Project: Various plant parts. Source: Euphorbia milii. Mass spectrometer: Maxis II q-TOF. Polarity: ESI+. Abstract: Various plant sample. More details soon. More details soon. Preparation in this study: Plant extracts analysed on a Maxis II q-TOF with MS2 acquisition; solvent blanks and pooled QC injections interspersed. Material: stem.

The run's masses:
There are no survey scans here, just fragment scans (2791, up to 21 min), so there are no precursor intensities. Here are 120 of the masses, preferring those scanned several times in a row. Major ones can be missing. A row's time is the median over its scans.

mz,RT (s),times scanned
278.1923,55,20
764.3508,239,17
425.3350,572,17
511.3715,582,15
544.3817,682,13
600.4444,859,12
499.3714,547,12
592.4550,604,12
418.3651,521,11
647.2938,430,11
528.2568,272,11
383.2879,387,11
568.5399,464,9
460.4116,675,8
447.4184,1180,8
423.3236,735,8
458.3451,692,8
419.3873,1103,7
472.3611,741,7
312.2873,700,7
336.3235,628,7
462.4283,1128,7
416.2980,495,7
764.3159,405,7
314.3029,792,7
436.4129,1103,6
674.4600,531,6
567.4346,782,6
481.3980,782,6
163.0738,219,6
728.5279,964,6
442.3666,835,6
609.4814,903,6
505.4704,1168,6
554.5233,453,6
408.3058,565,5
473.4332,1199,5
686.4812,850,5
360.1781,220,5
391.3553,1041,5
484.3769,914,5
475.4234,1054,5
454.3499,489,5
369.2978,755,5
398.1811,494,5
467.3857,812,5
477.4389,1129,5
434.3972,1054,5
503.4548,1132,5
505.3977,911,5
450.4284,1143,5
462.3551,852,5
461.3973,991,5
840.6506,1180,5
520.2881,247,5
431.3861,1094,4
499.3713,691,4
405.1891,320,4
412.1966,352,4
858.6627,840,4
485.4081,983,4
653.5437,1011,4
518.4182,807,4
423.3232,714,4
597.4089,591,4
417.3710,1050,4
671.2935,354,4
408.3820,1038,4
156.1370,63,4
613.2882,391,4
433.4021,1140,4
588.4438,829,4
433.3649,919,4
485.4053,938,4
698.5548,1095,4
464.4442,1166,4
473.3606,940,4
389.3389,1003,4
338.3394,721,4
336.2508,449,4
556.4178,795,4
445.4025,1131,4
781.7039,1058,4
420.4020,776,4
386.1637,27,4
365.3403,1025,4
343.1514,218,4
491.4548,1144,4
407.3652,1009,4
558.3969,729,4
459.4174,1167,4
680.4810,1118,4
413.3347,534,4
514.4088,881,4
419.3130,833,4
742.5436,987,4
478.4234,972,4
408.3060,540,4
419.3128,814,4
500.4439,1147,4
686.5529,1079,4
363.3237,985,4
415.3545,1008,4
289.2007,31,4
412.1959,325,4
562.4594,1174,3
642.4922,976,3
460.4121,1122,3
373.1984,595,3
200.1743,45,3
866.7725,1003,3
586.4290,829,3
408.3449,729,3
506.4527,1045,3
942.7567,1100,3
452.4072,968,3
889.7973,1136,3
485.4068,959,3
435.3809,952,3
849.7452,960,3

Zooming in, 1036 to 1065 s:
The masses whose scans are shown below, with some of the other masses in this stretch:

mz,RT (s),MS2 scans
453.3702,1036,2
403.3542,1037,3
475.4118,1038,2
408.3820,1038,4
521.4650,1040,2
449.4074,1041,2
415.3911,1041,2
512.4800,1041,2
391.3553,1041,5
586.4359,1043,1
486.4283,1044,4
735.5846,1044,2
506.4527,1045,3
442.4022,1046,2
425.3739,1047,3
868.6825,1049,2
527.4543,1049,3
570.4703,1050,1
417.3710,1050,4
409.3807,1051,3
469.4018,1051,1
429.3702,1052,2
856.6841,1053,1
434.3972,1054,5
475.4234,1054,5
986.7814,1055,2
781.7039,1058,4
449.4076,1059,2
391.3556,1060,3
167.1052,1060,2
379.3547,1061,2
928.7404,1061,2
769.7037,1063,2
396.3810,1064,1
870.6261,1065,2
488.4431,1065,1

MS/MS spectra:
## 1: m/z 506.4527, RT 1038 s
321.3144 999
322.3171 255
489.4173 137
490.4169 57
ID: Tentative formulas, best first: C32H60NO3+ 0.17. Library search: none.

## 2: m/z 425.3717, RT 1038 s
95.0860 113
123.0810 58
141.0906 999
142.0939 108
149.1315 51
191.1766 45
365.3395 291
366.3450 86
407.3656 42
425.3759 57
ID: Fragments with one fitting formula: 95.0860 C7H11+. Tentative formulas, best first: C25H49N2O3+ 0.49. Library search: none.

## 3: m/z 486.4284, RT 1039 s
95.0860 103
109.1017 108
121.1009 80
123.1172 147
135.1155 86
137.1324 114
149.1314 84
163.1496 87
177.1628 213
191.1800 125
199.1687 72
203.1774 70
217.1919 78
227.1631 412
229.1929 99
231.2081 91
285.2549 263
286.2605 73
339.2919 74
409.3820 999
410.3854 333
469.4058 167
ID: Fragment formulas: 409.3820 C30H49+, 285.2549 C21H33+, 177.1628 C13H21+. Likely formula C32H52O2 ([M+NH4]+, ion C32H56NO2+). Class: Prenol lipids.
Ranked candidates for C32H52O2 [M+NH4]+:
lupeol acetate, C=C(C)C1CCC2(C)CCC3(C)C(CCC4C5(C)CCC(OC(C)=O)C(C)(C)C5CCC43C)C12 (18%)
taraxasterol acetate, C=C1CCC2(C)CCC3(C)C(CCC4C5(C)CCC(OC(C)=O)C(C)(C)C5CCC43C)C2C1C (12%)
Germanicol acetate, CC(=O)OC1CCC2(C)C(CCC3(C)C2CCC2C4=CC(C)(C)CCC4(C)CCC23C)C1(C)C (9%)
other (61%)

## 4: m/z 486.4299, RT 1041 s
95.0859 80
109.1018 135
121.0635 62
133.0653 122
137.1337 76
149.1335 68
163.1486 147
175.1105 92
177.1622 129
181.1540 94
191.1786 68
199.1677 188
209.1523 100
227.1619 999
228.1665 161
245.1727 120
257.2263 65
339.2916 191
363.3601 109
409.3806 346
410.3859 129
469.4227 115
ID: Peaks explained: 409.3806 C30H49+, 199.1677 C12H23O2+. Best ion formula, uncertain: C32H56NO2+.
Ranked candidates for C32H52O2 [M+NH4]+:
lupeol acetate, C=C(C)C1CCC2(C)CCC3(C)C(CCC4C5(C)CCC(OC(C)=O)C(C)(C)C5CCC43C)C12 (24%)
CC(=O)OC1CCC23CC24CCC2(C)C(C(C)CCC=C(C)C)CCC2(C)C4CCC3C1(C)C (9%)
delta-Amyrin acetate, CC(=O)OC1CCC2(C)C(CCC3(C)C2CCC2=C4CC(C)(C)CCC4(C)CCC23C)C1(C)C (8%)
other (59%)

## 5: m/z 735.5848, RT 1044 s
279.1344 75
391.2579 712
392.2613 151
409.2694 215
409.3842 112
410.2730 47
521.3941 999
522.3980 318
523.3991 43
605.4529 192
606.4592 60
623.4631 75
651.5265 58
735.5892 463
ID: Fragment formulas: 623.4631 C35H63N2O7+, 605.4529 C35H61N2O6+, 521.3941 C30H53N2O5+, 409.3842 C30H49+, 409.2694 C22H37N2O5+. Best ion formula, uncertain: C43H79N2O7+.

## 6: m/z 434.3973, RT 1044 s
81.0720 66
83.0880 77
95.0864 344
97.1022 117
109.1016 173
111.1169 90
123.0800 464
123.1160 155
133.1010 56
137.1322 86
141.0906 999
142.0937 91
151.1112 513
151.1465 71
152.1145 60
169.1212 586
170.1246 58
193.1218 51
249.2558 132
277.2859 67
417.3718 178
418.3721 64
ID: Neutral losses: NH3 to 417.3718. Fragment formulas: 417.3718 C28H49O2+, 169.1212 C10H17O2+, 151.1112 C10H15O+, 141.0906 C8H13O2+, 123.0800 C8H11O+, 95.0864 C7H11+. Likely formula C28H48O2 ([M+NH4]+, ion C28H52NO2+).

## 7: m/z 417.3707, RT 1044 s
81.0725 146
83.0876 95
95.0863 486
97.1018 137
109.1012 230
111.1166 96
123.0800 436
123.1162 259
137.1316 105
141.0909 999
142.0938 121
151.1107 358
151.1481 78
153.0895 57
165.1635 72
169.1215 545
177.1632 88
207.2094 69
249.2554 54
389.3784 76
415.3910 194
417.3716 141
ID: Elutes with scan 6, and together they fit one molecule, C28H48O2, as [M+NH4]+ there and [M+H]+ here. So this ion is probably C28H49O2+.

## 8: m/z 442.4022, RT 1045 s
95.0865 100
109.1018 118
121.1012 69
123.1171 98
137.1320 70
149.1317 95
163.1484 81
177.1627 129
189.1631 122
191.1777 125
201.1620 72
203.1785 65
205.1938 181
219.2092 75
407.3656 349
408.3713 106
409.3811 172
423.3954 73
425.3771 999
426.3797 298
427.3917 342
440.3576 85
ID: Fragments: 425.3771 C30H49O+, 407.3656 C30H47+, 205.1938 C15H25+. Likely formula C30H48O ([M+NH4]+, ion C30H52NO+).

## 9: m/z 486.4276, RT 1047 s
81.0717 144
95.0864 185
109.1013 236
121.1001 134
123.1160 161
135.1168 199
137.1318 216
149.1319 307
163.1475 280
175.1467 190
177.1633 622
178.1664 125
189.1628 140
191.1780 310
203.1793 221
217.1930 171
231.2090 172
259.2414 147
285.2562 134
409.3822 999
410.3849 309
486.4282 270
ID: Peaks explained: 191.1780 C14H23+, 177.1633 C13H21+, 163.1475 C12H19+, 149.1319 C11H17+. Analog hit: 6a-Acetoxy-17(21)-hopene | CC(=O)OC1CC2(C)C(CCC3C4(C)CCC(C(C)C)=C4CCC32C)C2(C)CCCC(C)(C)C12 | [M+H]+ | delta +17.0265 | +H3N. 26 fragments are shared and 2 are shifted. Ion formula C32H56NO2+. The link is tentative.

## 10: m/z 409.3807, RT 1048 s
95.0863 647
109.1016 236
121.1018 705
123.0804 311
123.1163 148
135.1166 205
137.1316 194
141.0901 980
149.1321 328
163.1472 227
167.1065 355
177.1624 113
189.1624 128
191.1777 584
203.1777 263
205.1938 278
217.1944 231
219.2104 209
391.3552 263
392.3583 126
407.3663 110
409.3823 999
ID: Peaks explained: 191.1777 C14H23+, 149.1321 C11H17+, 121.1018 C9H13+, 95.0863 C7H11+. Composition C30H49+; not identified further.

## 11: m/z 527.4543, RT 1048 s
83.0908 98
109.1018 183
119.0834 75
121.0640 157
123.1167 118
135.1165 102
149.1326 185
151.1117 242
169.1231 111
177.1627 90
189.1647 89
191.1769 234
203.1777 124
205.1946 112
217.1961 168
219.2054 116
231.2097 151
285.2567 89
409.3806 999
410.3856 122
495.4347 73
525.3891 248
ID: Best ion formula, uncertain: C34H59N2O2+. This ion alone may not settle the call.

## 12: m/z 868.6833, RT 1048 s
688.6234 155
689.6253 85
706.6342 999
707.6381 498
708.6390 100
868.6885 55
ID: Neutral losses: C6H10O5 to 706.6342, C6H12O6 to 688.6234. No confident formula. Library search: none.

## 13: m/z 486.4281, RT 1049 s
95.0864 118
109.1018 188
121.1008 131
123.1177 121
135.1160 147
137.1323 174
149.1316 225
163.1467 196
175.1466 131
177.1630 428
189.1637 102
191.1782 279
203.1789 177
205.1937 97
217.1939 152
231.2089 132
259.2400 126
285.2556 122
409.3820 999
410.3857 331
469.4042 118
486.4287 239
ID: Peaks explained: 409.3820 C30H49+, 191.1782 C14H23+, 177.1630 C13H21+, 163.1467 C12H19+, 149.1316 C11H17+, 109.1018 C8H13+. Likely formula C32H52O2 ([M+NH4]+, ion C32H56NO2+). Class: Prenol lipids.
Ranked candidates for C32H52O2 [M+NH4]+:
lupeol acetate, C=C(C)C1CCC2(C)CCC3(C)C(CCC4C5(C)CCC(OC(C)=O)C(C)(C)C5CCC43C)C12 (18%)
taraxasterol acetate, C=C1CCC2(C)CCC3(C)C(CCC4C5(C)CCC(OC(C)=O)C(C)(C)C5CCC43C)C2C1C (12%)
Germanicol acetate, CC(=O)OC1CCC2(C)C(CCC3(C)C2CCC2C4=CC(C)(C)CCC4(C)CCC23C)C1(C)C (9%)
other (61%)

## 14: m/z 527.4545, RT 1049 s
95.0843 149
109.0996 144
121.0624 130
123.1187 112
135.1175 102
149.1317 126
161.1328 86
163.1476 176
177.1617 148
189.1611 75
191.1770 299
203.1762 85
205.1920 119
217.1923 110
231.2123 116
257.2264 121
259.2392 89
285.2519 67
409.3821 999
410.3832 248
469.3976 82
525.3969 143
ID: Best ion formula, uncertain: C34H59N2O2+. This ion alone may not settle the call.

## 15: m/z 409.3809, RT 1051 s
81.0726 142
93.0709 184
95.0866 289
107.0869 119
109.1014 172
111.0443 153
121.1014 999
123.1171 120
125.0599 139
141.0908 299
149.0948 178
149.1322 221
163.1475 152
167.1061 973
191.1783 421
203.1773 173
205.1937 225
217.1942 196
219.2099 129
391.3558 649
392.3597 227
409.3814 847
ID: Composition C30H49+; not identified further. This scan alone may not settle the call.

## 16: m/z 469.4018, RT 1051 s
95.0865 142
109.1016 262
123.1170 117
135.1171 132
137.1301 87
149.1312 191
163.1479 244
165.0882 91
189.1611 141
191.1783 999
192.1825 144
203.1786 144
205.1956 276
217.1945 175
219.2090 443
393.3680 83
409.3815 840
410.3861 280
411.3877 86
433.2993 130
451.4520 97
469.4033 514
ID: Fragment formulas: 409.3815 C30H49+, 219.2090 C16H27+, 191.1783 C14H23+. Composition C32H53O2+; not identified further. Class: Prenol lipids.

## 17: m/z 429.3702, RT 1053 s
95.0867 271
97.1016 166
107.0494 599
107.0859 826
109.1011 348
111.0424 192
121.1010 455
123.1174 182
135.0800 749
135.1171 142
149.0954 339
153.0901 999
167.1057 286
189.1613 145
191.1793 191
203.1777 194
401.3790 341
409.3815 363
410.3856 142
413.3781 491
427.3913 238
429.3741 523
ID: Best ion formula, uncertain: C29H49O2+. This scan alone may not settle the call.
Ranked candidates for C29H48O2 [M+H]+:
CCC(CCC(C)C1CCC2C3C(=O)C=C4CC(O)CCC4(C)C3CCC12C)C(C)C (9%)
CCC(CCC(C)C1CCC2C3C(C=O)=C4CC(O)CCC4(C)C3CCC12C)C(C)C (5%)
Stigmastane-3,6-dione, CCC(CCC(C)C1CCC2C3CC(=O)C4CC(=O)CCC4(C)C3CCC12C)C(C)C (3%)
other (83%)

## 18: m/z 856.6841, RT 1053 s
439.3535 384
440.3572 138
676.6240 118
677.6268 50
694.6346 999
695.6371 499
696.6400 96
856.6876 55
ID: Neutral losses: C6H10O5 to 694.6346, C6H12O6 to 676.6240. Fragment formulas: 694.6346 C43H84NO5+, 676.6240 C43H82NO4+, 439.3535 C30H47O2+. Likely formula C49H93NO10 ([M+H]+, ion C49H94NO10+).
Ranked candidates for C49H93NO10 [M+H]+:
gracilarioside, CCCCCCCCCCCCCCCCCCCCCCCC(O)C(=O)NC(COC1OC(CO)C(O)C(O)C1O)C(O)C(O)CC=CCCCCC1CC1CCCC (6%)
other (94%)

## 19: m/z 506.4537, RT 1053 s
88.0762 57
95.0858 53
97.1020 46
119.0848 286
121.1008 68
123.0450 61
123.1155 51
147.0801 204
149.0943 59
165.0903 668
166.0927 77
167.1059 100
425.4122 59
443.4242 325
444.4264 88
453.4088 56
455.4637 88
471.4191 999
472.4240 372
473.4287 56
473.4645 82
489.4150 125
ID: Neutral losses: H2O + NH3 to 471.4191. Fragments with one fitting formula: 88.0762 C4H10NO+. Tentative formulas, best first: C32H60NO3+ 0.41. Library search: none.

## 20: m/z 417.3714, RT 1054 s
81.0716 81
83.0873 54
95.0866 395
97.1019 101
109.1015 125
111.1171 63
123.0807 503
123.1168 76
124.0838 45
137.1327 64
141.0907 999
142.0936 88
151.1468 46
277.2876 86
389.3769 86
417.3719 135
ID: Elutes with scan 6, and the two masses fit one molecule, C28H48O2, as [M+NH4]+ there and [M+H]+ here. So this ion is probably C28H49O2+.

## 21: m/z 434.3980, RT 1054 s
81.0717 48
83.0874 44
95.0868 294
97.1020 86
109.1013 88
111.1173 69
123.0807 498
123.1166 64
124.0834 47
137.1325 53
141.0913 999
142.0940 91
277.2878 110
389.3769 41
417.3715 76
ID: Peaks explained: 277.2878 C20H37+, 141.0913 C8H13O2+, 123.0807 C8H11O+, 95.0868 C7H11+. Likely formula C28H48O2 ([M+NH4]+, ion C28H52NO2+).

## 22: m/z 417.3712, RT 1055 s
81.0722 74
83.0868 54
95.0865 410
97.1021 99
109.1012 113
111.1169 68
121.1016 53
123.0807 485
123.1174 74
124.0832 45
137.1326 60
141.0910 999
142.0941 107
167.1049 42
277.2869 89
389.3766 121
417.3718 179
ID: Appears at about the same time as scan 6, and the two masses fit one molecule, C28H48O2, as [M+NH4]+ there and [M+H]+ here. The ion is then C28H49O2+.

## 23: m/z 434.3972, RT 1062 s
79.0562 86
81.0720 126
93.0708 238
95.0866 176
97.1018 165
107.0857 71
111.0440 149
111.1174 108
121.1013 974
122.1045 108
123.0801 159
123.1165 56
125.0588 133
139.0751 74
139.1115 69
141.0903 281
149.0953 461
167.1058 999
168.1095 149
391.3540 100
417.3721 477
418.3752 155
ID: Neutral losses: NH3 to 417.3721. Likely formula C28H48O2 ([M+NH4]+, ion C28H52NO2+). This scan alone may not settle the call.

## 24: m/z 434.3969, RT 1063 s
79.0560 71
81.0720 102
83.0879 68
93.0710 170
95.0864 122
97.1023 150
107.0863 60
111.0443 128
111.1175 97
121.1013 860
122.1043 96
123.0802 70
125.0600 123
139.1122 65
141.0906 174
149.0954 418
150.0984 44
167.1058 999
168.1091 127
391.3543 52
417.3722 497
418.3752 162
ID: Neutral losses: NH3 to 417.3722. Likely formula C28H48O2 ([M+NH4]+, ion C28H52NO2+). This scan alone may not settle the call.

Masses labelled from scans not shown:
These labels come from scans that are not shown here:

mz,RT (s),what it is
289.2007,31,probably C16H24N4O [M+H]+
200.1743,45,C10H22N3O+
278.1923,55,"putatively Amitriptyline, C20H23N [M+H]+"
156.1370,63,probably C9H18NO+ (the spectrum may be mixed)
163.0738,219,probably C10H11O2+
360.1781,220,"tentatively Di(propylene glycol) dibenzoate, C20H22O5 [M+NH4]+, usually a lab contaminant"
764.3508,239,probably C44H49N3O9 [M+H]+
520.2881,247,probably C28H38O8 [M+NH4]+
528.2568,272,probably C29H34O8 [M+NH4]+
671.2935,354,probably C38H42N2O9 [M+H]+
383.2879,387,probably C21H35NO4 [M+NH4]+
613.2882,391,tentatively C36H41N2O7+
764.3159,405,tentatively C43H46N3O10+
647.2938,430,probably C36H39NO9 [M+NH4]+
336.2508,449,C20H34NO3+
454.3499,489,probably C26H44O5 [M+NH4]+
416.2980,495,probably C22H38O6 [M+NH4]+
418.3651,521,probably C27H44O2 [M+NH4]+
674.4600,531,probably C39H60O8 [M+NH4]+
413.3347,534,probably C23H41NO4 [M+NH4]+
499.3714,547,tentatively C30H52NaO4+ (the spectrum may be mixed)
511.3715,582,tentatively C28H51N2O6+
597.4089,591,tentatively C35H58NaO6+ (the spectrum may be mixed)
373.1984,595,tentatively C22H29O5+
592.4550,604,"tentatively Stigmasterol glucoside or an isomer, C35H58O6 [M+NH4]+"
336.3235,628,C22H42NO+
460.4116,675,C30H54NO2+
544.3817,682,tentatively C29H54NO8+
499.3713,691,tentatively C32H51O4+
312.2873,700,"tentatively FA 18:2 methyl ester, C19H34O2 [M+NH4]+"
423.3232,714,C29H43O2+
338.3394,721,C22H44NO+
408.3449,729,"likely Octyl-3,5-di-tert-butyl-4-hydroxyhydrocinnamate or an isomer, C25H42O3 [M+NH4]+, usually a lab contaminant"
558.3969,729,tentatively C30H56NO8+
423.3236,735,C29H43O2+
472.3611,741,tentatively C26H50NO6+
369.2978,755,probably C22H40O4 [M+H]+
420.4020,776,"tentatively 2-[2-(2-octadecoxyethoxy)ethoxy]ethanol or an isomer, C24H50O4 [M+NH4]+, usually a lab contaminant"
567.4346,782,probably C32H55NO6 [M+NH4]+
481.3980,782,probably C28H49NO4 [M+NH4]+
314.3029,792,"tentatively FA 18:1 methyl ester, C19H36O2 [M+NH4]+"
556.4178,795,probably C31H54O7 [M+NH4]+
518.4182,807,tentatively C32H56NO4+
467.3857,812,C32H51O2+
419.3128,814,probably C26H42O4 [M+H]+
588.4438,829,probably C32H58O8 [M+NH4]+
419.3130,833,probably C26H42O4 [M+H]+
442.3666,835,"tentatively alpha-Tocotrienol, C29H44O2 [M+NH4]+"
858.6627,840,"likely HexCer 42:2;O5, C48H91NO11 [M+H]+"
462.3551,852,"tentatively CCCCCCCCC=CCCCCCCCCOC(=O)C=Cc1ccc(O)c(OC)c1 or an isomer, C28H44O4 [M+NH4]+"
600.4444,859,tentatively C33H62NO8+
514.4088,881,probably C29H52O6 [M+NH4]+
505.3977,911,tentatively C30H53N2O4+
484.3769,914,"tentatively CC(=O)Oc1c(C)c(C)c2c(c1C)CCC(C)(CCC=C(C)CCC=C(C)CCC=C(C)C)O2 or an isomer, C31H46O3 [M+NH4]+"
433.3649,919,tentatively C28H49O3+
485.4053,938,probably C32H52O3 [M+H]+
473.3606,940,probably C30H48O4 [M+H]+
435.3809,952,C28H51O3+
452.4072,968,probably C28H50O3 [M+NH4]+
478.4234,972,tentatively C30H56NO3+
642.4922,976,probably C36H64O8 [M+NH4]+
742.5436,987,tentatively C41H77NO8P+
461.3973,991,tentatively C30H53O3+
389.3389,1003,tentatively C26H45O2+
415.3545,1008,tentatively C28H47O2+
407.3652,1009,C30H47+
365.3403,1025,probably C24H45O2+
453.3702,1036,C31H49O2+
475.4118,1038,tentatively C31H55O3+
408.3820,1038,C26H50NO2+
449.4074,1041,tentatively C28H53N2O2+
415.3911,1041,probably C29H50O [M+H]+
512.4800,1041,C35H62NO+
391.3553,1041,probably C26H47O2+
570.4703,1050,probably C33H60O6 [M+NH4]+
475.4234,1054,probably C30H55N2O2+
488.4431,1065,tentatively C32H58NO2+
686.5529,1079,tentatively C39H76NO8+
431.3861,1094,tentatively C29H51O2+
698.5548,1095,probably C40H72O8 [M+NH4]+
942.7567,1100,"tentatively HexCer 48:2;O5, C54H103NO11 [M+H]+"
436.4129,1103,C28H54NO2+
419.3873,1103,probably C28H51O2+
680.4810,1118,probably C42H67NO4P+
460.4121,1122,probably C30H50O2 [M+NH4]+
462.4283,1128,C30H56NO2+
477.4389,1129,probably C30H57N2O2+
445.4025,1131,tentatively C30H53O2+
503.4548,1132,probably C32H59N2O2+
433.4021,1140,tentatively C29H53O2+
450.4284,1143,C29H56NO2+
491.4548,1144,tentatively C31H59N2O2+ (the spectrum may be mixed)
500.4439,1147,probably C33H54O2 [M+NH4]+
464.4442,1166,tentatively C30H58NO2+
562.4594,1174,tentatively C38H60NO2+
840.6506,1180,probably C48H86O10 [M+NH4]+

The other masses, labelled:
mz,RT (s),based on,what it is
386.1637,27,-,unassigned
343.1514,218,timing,"probably [M+H]+ of the molecule that gives 360.1781 (tentatively Di(propylene glycol) dibenzoate), usually a lab contaminant"
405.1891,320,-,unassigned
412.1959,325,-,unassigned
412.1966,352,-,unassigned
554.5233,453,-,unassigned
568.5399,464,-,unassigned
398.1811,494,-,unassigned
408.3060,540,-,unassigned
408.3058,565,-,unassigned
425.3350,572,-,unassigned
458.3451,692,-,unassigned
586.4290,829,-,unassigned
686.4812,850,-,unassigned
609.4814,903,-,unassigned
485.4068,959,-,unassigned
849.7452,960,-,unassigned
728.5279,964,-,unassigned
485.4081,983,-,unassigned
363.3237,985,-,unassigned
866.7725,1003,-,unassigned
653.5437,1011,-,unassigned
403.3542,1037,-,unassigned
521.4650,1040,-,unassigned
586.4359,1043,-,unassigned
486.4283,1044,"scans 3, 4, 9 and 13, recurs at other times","probably C32H52O2 [M+NH4]+ (perhaps background, or a peak's tail)"
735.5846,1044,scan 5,tentatively C43H79N2O7+
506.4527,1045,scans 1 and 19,unassigned
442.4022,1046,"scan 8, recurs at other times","probably C30H48O [M+NH4]+ (perhaps background, or a peak's tail)"
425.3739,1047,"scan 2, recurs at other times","unassigned (perhaps background, or a peak's tail)"
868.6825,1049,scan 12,unassigned
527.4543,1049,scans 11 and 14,tentatively C34H59N2O2+
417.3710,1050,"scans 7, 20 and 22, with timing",probably [M+H]+ of the molecule that gives 434.3972 (C28H48O2)
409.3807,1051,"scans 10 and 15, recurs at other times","C30H49+ (perhaps background, or a peak's tail)"
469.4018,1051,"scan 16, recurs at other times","C32H53O2+ (perhaps background, or a peak's tail)"
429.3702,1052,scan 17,tentatively C29H49O2+
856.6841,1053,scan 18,probably C49H93NO10 [M+H]+
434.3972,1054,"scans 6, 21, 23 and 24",probably C28H48O2 [M+NH4]+
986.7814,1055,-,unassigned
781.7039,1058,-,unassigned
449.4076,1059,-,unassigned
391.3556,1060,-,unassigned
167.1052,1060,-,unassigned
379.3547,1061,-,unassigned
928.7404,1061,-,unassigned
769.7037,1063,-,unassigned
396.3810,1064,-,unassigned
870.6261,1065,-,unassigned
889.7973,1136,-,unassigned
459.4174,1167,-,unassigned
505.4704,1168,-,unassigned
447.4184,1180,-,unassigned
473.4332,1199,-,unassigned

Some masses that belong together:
- At 220 s, 2 masses probably come from one molecule, tentatively Di(propylene glycol) dibenzoate (C20H22O5), usually a lab contaminant: 360.1781 [M+NH4]+ and 343.1514 [M+H]+.
- At 1054 s, 2 masses probably come from one molecule, C28H48O2: 434.3972 [M+NH4]+ and 417.3710 [M+H]+.